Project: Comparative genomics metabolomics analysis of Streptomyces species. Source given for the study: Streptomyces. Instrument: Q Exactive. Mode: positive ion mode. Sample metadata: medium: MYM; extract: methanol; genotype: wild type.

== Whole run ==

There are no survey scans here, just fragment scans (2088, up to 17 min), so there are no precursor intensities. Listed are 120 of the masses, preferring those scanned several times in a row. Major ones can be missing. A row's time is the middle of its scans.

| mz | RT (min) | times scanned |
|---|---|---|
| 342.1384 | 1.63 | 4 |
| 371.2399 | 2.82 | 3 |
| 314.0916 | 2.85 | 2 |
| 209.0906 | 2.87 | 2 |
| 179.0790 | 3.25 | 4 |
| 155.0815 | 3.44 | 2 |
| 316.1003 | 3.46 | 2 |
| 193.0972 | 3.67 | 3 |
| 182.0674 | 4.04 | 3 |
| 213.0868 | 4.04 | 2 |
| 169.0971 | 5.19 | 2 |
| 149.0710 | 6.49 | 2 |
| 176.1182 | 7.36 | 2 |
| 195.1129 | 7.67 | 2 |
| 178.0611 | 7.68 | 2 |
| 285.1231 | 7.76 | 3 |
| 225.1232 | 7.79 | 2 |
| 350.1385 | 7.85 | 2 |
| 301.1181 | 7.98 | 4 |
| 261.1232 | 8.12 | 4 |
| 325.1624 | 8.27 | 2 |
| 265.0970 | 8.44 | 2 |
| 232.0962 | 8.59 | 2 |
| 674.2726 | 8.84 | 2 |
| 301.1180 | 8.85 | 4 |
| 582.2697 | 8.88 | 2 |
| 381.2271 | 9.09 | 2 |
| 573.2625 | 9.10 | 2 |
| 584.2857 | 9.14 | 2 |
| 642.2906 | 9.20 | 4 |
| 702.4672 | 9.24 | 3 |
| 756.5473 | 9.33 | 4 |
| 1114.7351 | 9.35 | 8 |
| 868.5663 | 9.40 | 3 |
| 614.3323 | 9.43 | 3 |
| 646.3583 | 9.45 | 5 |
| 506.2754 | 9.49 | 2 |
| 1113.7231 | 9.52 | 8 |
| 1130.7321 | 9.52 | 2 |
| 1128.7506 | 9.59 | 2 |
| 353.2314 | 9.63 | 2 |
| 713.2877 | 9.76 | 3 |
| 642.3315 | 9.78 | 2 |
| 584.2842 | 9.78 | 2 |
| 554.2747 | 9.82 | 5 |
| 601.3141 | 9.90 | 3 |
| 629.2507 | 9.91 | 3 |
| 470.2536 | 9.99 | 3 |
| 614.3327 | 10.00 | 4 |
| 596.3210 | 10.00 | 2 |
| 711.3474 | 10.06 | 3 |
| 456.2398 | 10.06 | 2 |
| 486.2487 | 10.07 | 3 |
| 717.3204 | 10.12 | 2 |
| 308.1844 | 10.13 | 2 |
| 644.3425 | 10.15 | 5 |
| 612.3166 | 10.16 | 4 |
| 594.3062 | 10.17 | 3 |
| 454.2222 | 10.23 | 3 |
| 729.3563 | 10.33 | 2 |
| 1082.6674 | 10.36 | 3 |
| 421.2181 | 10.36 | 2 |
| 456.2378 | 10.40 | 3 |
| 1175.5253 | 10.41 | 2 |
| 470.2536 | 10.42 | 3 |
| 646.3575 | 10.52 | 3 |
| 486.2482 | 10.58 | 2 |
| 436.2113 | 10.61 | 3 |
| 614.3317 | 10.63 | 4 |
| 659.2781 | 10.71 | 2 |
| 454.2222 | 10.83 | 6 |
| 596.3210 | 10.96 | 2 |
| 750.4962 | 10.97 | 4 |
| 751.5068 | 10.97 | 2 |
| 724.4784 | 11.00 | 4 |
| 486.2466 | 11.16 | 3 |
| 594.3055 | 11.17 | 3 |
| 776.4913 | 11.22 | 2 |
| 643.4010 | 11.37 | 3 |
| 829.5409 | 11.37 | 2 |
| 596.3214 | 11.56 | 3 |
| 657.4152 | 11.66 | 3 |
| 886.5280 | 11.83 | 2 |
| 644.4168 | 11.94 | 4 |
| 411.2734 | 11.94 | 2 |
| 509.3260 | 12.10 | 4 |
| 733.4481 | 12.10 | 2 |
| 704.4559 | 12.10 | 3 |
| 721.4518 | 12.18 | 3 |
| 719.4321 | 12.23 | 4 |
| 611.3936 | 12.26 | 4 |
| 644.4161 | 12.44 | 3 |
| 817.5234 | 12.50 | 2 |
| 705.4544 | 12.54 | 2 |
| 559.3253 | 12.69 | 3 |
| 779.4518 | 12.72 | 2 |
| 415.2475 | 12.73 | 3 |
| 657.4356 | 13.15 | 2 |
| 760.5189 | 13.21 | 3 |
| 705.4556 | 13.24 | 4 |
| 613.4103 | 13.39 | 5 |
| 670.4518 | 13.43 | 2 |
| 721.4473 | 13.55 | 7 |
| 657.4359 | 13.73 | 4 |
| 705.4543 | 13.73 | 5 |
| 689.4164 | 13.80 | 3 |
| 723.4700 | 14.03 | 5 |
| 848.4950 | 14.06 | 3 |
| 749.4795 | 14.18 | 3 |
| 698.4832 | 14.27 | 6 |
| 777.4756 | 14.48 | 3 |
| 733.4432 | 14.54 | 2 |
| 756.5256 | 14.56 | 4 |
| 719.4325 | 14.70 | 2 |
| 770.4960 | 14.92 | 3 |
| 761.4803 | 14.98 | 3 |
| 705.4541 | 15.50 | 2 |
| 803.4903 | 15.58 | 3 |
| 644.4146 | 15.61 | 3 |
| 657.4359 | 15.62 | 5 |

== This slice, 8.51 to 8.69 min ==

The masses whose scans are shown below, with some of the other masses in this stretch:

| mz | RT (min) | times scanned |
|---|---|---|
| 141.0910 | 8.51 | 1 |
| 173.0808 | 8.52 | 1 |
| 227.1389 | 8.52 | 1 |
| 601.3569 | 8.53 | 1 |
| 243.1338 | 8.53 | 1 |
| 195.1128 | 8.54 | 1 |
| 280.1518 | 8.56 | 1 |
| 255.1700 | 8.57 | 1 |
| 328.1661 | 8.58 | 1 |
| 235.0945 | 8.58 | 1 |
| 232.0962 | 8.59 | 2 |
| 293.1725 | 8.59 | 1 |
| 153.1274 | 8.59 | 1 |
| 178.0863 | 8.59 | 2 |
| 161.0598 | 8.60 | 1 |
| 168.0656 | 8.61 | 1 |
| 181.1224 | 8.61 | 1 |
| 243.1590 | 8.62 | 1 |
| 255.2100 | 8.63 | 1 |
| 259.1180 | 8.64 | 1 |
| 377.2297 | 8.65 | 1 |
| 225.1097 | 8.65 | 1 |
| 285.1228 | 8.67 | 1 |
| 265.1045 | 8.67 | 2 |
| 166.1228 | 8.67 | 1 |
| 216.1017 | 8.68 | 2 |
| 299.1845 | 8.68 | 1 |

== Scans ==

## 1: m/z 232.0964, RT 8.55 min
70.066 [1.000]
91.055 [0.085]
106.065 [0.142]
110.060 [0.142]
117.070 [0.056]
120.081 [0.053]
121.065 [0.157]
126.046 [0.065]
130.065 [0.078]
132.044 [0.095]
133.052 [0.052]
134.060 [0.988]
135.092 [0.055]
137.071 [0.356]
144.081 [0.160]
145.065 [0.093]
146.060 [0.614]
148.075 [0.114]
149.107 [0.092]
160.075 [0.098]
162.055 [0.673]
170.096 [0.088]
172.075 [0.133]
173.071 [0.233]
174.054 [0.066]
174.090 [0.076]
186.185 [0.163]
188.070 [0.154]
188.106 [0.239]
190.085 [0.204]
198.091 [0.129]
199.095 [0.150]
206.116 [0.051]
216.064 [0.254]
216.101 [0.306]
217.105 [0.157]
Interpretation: Mass differences fit CO2 to 188.106, C2H4O2 to 172.075. Ion formula probably C13H14NO3+. The call may need more than this one scan. Confidence 0.54.
Possible structures for C13H13NO3 [M+H]+ (probability): 2-(1,3,4,9-tetrahydropyrano[3,4-b]indol-1-yl)acetic acid, O=C(O)CC1OCCc2c1[nH]c1ccccc21: 0.18; 1,3,4,9-tetrahydropyrano[3,4-b]indol-1-yl acetate, CC(=O)OC1OCCc2c1[nH]c1ccccc21: 0.05; not listed: 0.77

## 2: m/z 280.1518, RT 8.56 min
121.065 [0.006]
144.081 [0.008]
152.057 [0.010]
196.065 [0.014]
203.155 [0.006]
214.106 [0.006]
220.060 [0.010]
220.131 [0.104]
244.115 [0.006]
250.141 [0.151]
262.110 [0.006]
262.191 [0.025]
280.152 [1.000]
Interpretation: Mass differences fit CH2O to 250.141, C2H4O2 to 220.131. Ion formula probably C13H23NNaO4+. Confidence 0.52.

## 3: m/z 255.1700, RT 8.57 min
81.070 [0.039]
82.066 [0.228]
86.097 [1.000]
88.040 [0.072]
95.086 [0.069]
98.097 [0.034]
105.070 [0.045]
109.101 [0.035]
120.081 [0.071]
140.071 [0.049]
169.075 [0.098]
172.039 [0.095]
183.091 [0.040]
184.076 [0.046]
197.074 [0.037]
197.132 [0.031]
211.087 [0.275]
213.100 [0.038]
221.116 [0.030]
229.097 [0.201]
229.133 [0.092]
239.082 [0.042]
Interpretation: Composition C13H23N2O3+; not identified further. A better scan would help confirm this. Confidence 0.90.

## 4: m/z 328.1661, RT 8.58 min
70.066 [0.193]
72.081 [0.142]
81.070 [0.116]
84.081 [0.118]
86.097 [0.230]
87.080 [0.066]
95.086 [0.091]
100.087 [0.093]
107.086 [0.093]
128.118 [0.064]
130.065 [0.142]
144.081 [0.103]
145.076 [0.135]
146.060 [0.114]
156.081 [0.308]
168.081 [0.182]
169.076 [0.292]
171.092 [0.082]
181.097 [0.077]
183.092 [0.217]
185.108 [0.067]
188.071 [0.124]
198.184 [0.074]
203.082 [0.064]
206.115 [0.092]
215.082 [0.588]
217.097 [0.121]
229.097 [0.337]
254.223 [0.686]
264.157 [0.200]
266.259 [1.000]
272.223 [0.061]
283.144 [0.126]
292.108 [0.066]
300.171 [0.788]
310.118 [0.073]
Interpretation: Mass differences fit CH3NO to 283.144. Likely formula C18H21N3O3 ([M+H]+, ion C18H22N3O3+). A better scan would help confirm this. Confidence 0.72.

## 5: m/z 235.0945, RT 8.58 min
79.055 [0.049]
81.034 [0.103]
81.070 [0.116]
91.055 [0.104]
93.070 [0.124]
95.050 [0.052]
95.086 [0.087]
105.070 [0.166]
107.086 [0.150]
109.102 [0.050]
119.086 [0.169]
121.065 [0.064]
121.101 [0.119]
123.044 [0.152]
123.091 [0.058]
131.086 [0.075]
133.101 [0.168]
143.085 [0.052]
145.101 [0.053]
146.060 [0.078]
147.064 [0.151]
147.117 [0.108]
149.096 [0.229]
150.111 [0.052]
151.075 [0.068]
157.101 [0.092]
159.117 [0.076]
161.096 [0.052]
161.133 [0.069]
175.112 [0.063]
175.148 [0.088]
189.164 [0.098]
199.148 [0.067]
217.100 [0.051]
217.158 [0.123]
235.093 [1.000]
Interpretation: Mass differences fit C2H2O3 to 161.096. Ion formula probably C11H16NaO4+. Another ion of the same compound would help confirm this. Confidence 0.62.

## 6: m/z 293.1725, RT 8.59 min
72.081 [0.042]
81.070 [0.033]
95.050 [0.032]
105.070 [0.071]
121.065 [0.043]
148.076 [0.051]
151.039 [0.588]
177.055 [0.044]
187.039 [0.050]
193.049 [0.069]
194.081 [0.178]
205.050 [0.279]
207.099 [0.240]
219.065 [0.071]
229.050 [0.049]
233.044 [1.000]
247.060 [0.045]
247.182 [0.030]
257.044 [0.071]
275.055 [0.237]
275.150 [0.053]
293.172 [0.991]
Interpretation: Ion formula probably C15H26NaO4+. A better scan would help confirm this.

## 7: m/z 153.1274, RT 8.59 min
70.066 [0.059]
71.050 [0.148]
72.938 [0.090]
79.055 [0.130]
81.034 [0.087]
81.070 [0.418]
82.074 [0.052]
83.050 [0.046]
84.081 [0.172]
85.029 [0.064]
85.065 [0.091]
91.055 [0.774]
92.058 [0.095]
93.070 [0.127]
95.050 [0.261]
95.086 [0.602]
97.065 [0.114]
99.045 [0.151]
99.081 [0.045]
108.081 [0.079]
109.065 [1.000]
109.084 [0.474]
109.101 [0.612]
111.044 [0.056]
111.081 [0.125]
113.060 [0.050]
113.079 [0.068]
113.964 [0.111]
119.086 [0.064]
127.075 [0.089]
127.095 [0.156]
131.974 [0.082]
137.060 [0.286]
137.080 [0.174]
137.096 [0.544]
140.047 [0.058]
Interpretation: Mass differences fit C3H6 to 111.081, C4H8 to 97.065. Low-mass fragments fit 137.096 C9H13O+, 109.101 C8H13+, 109.065 C7H9O+, 95.086 C7H11+, 81.070 C6H9+. No confident formula. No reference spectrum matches.

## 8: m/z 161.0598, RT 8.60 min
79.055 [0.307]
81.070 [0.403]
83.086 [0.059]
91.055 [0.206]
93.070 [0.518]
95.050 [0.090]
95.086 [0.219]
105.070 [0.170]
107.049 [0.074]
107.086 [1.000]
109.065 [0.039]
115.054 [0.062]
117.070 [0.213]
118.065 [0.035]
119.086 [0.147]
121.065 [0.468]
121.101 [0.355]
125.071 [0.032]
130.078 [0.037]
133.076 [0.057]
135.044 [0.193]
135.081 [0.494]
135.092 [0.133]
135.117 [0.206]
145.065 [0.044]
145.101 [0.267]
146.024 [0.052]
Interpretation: Mass differences fit CO2 to 117.070. Peaks explained: 117.070 C9H9+, 79.055 C6H7+. Composition C10H9O2+; not identified further. Much of the strong signal is not assigned to this ion.

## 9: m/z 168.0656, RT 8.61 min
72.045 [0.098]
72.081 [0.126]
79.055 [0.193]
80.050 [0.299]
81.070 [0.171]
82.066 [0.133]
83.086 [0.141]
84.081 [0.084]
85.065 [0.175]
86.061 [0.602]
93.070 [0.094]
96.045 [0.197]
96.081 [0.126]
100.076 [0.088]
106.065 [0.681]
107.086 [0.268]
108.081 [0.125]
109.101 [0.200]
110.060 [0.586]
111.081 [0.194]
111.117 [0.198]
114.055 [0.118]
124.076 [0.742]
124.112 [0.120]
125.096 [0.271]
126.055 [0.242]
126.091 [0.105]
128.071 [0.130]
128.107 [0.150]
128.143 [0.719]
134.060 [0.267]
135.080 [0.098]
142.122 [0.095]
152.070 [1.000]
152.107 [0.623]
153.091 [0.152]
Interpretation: Mass differences fit C2H2O to 126.055, CO2 to 124.076, C3H2O3 to 82.066. Peaks explained: 124.076 C7H10NO+, 106.065 C7H8N+. Composition C8H10NO3+; not identified further.

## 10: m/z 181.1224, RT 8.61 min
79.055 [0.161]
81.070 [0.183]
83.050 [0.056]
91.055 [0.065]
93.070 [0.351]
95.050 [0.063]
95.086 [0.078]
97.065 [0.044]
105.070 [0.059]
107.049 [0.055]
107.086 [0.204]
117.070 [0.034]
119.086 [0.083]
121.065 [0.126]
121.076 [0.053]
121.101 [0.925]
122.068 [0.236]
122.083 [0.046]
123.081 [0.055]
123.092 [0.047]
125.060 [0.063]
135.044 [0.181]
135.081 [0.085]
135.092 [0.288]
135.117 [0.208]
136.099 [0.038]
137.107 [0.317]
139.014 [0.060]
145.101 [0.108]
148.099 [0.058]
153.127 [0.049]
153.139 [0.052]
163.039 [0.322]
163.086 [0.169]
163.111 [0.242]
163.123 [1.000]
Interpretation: Mass differences fit H2O to 163.111, 2 H2O to 145.101, CH2O2 to 135.117, C2H4O2 to 121.101. Fragments: 163.111 C11H15O+, 135.117 C10H15+, 121.101 C9H13+, 107.086 C8H11+, 93.070 C7H9+, 81.070 C6H9+. Likely formula C11H16O2 ([M+H]+, ion C11H17O2+).

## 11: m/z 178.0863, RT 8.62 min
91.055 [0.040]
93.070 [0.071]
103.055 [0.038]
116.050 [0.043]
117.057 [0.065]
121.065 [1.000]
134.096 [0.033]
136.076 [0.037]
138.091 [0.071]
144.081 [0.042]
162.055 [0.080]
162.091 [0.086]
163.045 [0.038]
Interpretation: Assigned ions: 162.055 C9H8NO2+, 121.065 C8H9O+, 116.050 C8H6N+, 93.070 C7H9+. [M+H-H2O]+ of C10H13NO3; a weak lead is N-Acetyldopamine, CC(=O)NCCc1ccc(O)c(O)c1 or something close to it. Confidence 0.52.
Possible structures for C10H13NO3 [M+H-H2O]+ (probability): N-Acetyldopamine, CC(=O)NCCc1ccc(O)c(O)c1: 0.31; 2-hydroxy-N-[2-(4-hydroxyphenyl)ethyl]acetamide, O=C(CO)NCCc1ccc(O)cc1 (in silico): 0.03; not listed: 0.66

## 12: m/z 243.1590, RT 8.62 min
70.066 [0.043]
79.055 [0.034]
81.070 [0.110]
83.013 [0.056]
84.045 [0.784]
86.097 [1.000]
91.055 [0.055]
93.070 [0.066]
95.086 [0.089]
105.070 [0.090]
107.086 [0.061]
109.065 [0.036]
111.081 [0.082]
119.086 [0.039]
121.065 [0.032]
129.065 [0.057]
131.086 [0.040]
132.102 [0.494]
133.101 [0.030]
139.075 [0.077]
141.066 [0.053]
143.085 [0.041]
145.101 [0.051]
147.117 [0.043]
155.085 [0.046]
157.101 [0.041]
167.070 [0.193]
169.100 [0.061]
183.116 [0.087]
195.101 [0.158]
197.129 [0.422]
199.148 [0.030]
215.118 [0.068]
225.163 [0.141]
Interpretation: Low-mass fragments fit 111.081 C7H11O+, 95.086 C7H11+, 93.070 C7H9+, 86.097 C5H12N+, 81.070 C6H9+. No confident formula. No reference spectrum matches.

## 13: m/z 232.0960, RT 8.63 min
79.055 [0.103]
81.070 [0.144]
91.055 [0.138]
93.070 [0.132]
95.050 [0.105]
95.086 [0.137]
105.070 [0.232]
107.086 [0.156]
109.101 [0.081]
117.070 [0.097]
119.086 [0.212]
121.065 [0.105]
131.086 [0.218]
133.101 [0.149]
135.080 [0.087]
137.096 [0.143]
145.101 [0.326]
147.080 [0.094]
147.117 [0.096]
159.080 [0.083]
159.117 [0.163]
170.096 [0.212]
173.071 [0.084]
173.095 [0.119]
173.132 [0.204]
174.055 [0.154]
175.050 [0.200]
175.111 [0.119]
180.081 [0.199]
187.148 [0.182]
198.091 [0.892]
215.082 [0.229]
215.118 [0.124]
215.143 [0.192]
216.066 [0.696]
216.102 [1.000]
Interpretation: Low-mass fragments fit 170.096 C12H12N+, 145.101 C11H13+, 131.086 C10H11+, 119.086 C9H11+, 105.070 C8H9+. No confident formula. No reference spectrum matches.

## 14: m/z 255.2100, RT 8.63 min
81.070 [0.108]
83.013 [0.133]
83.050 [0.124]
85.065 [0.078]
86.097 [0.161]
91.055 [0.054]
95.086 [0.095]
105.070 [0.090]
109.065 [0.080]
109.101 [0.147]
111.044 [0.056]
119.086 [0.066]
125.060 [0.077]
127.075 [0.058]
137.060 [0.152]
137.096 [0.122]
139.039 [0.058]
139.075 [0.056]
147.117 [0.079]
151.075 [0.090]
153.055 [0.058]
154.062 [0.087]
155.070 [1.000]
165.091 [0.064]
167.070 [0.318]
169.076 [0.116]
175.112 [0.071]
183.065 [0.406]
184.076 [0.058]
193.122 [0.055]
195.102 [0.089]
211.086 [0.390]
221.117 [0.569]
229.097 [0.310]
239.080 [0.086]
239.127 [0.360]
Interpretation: Low-mass fragments fit 147.117 C11H15+, 109.101 C8H13+, 105.070 C8H9+, 95.086 C7H11+, 81.070 C6H9+. No confident formula. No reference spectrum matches.

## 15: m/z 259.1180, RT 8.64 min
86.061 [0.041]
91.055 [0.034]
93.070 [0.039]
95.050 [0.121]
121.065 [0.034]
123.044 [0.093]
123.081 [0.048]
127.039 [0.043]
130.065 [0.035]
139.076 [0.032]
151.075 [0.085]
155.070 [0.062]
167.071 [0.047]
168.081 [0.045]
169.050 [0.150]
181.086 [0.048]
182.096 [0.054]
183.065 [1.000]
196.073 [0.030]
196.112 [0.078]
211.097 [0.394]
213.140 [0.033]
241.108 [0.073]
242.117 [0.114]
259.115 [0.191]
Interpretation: Ranked ion formulas (unconfirmed): C12H19O6+ 0.90. If right, neutral C12H18O6, [M+H]+. If C12H19O6+: assigned ions: 211.097 C11H15O4+, 183.065 C9H11O4+, 169.050 C8H9O4+, 151.075 C9H11O2+, 123.044 C7H7O2+, 95.050 C6H7O+. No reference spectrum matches.

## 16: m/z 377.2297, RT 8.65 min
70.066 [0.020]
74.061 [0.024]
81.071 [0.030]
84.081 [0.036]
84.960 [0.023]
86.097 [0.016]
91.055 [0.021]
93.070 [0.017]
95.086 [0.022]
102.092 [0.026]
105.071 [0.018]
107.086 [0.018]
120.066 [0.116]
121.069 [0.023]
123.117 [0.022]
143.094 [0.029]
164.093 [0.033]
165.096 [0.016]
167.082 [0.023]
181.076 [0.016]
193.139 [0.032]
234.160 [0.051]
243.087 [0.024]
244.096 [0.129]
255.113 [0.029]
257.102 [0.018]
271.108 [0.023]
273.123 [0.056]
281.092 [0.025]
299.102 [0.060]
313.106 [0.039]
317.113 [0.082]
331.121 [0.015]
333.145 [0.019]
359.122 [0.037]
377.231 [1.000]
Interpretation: Low-mass fragments fit 164.093 C7H10N5+, 120.066 C4H10NO3+, 102.092 C5H12NO+, 84.081 C5H10N+, 81.071 C6H9+. No confident formula. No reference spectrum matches.

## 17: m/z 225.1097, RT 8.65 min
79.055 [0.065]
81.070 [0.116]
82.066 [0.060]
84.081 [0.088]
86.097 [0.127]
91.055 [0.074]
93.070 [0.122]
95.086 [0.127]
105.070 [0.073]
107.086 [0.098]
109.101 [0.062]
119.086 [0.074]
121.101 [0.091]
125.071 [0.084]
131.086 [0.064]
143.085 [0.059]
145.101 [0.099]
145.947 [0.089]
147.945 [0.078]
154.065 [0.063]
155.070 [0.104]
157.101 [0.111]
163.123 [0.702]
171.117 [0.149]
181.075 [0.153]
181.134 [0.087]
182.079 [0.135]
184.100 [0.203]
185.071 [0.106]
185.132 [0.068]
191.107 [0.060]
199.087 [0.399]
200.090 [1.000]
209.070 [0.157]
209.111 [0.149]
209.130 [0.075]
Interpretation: Low-mass fragments fit 109.101 C8H13+, 95.086 C7H11+, 86.097 C5H12N+, 84.081 C5H10N+, 81.070 C6H9+. No confident formula. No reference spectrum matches.

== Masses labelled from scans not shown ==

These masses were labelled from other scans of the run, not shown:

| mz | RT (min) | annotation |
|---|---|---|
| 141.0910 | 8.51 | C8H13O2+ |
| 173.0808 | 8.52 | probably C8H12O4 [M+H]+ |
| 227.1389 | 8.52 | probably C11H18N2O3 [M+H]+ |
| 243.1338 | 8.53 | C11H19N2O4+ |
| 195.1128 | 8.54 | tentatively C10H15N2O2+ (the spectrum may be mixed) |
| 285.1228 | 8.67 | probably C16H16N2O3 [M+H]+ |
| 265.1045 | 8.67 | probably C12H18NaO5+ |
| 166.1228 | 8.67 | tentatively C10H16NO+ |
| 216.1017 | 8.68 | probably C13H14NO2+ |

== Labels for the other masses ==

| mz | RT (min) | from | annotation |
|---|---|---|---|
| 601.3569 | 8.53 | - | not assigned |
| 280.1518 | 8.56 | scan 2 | tentatively C13H23NNaO4+ |
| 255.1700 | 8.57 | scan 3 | probably C13H23N2O3+ |
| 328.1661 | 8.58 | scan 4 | probably C18H21N3O3 [M+H]+ |
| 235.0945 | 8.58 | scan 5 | tentatively C11H16NaO4+ |
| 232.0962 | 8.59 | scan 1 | tentatively C13H14NO3+ |
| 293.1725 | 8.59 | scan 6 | tentatively C15H26NaO4+ |
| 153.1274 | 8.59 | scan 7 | not assigned |
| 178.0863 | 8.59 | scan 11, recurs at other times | tentatively N-Acetyldopamine or an isomer, C10H13NO3 [M+H-H2O]+ (perhaps background, or a peak's tail) |
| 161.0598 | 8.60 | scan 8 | probably C10H9O2+ (the spectrum may be mixed) |
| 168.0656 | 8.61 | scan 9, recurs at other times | probably C8H10NO3+ (perhaps background, or a peak's tail) |
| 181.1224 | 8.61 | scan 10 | probably C11H16O2 [M+H]+ |
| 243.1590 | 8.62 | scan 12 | not assigned |
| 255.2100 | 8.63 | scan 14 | not assigned |
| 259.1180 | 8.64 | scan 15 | not assigned |
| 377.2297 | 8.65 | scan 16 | not assigned |
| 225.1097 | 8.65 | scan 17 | not assigned |
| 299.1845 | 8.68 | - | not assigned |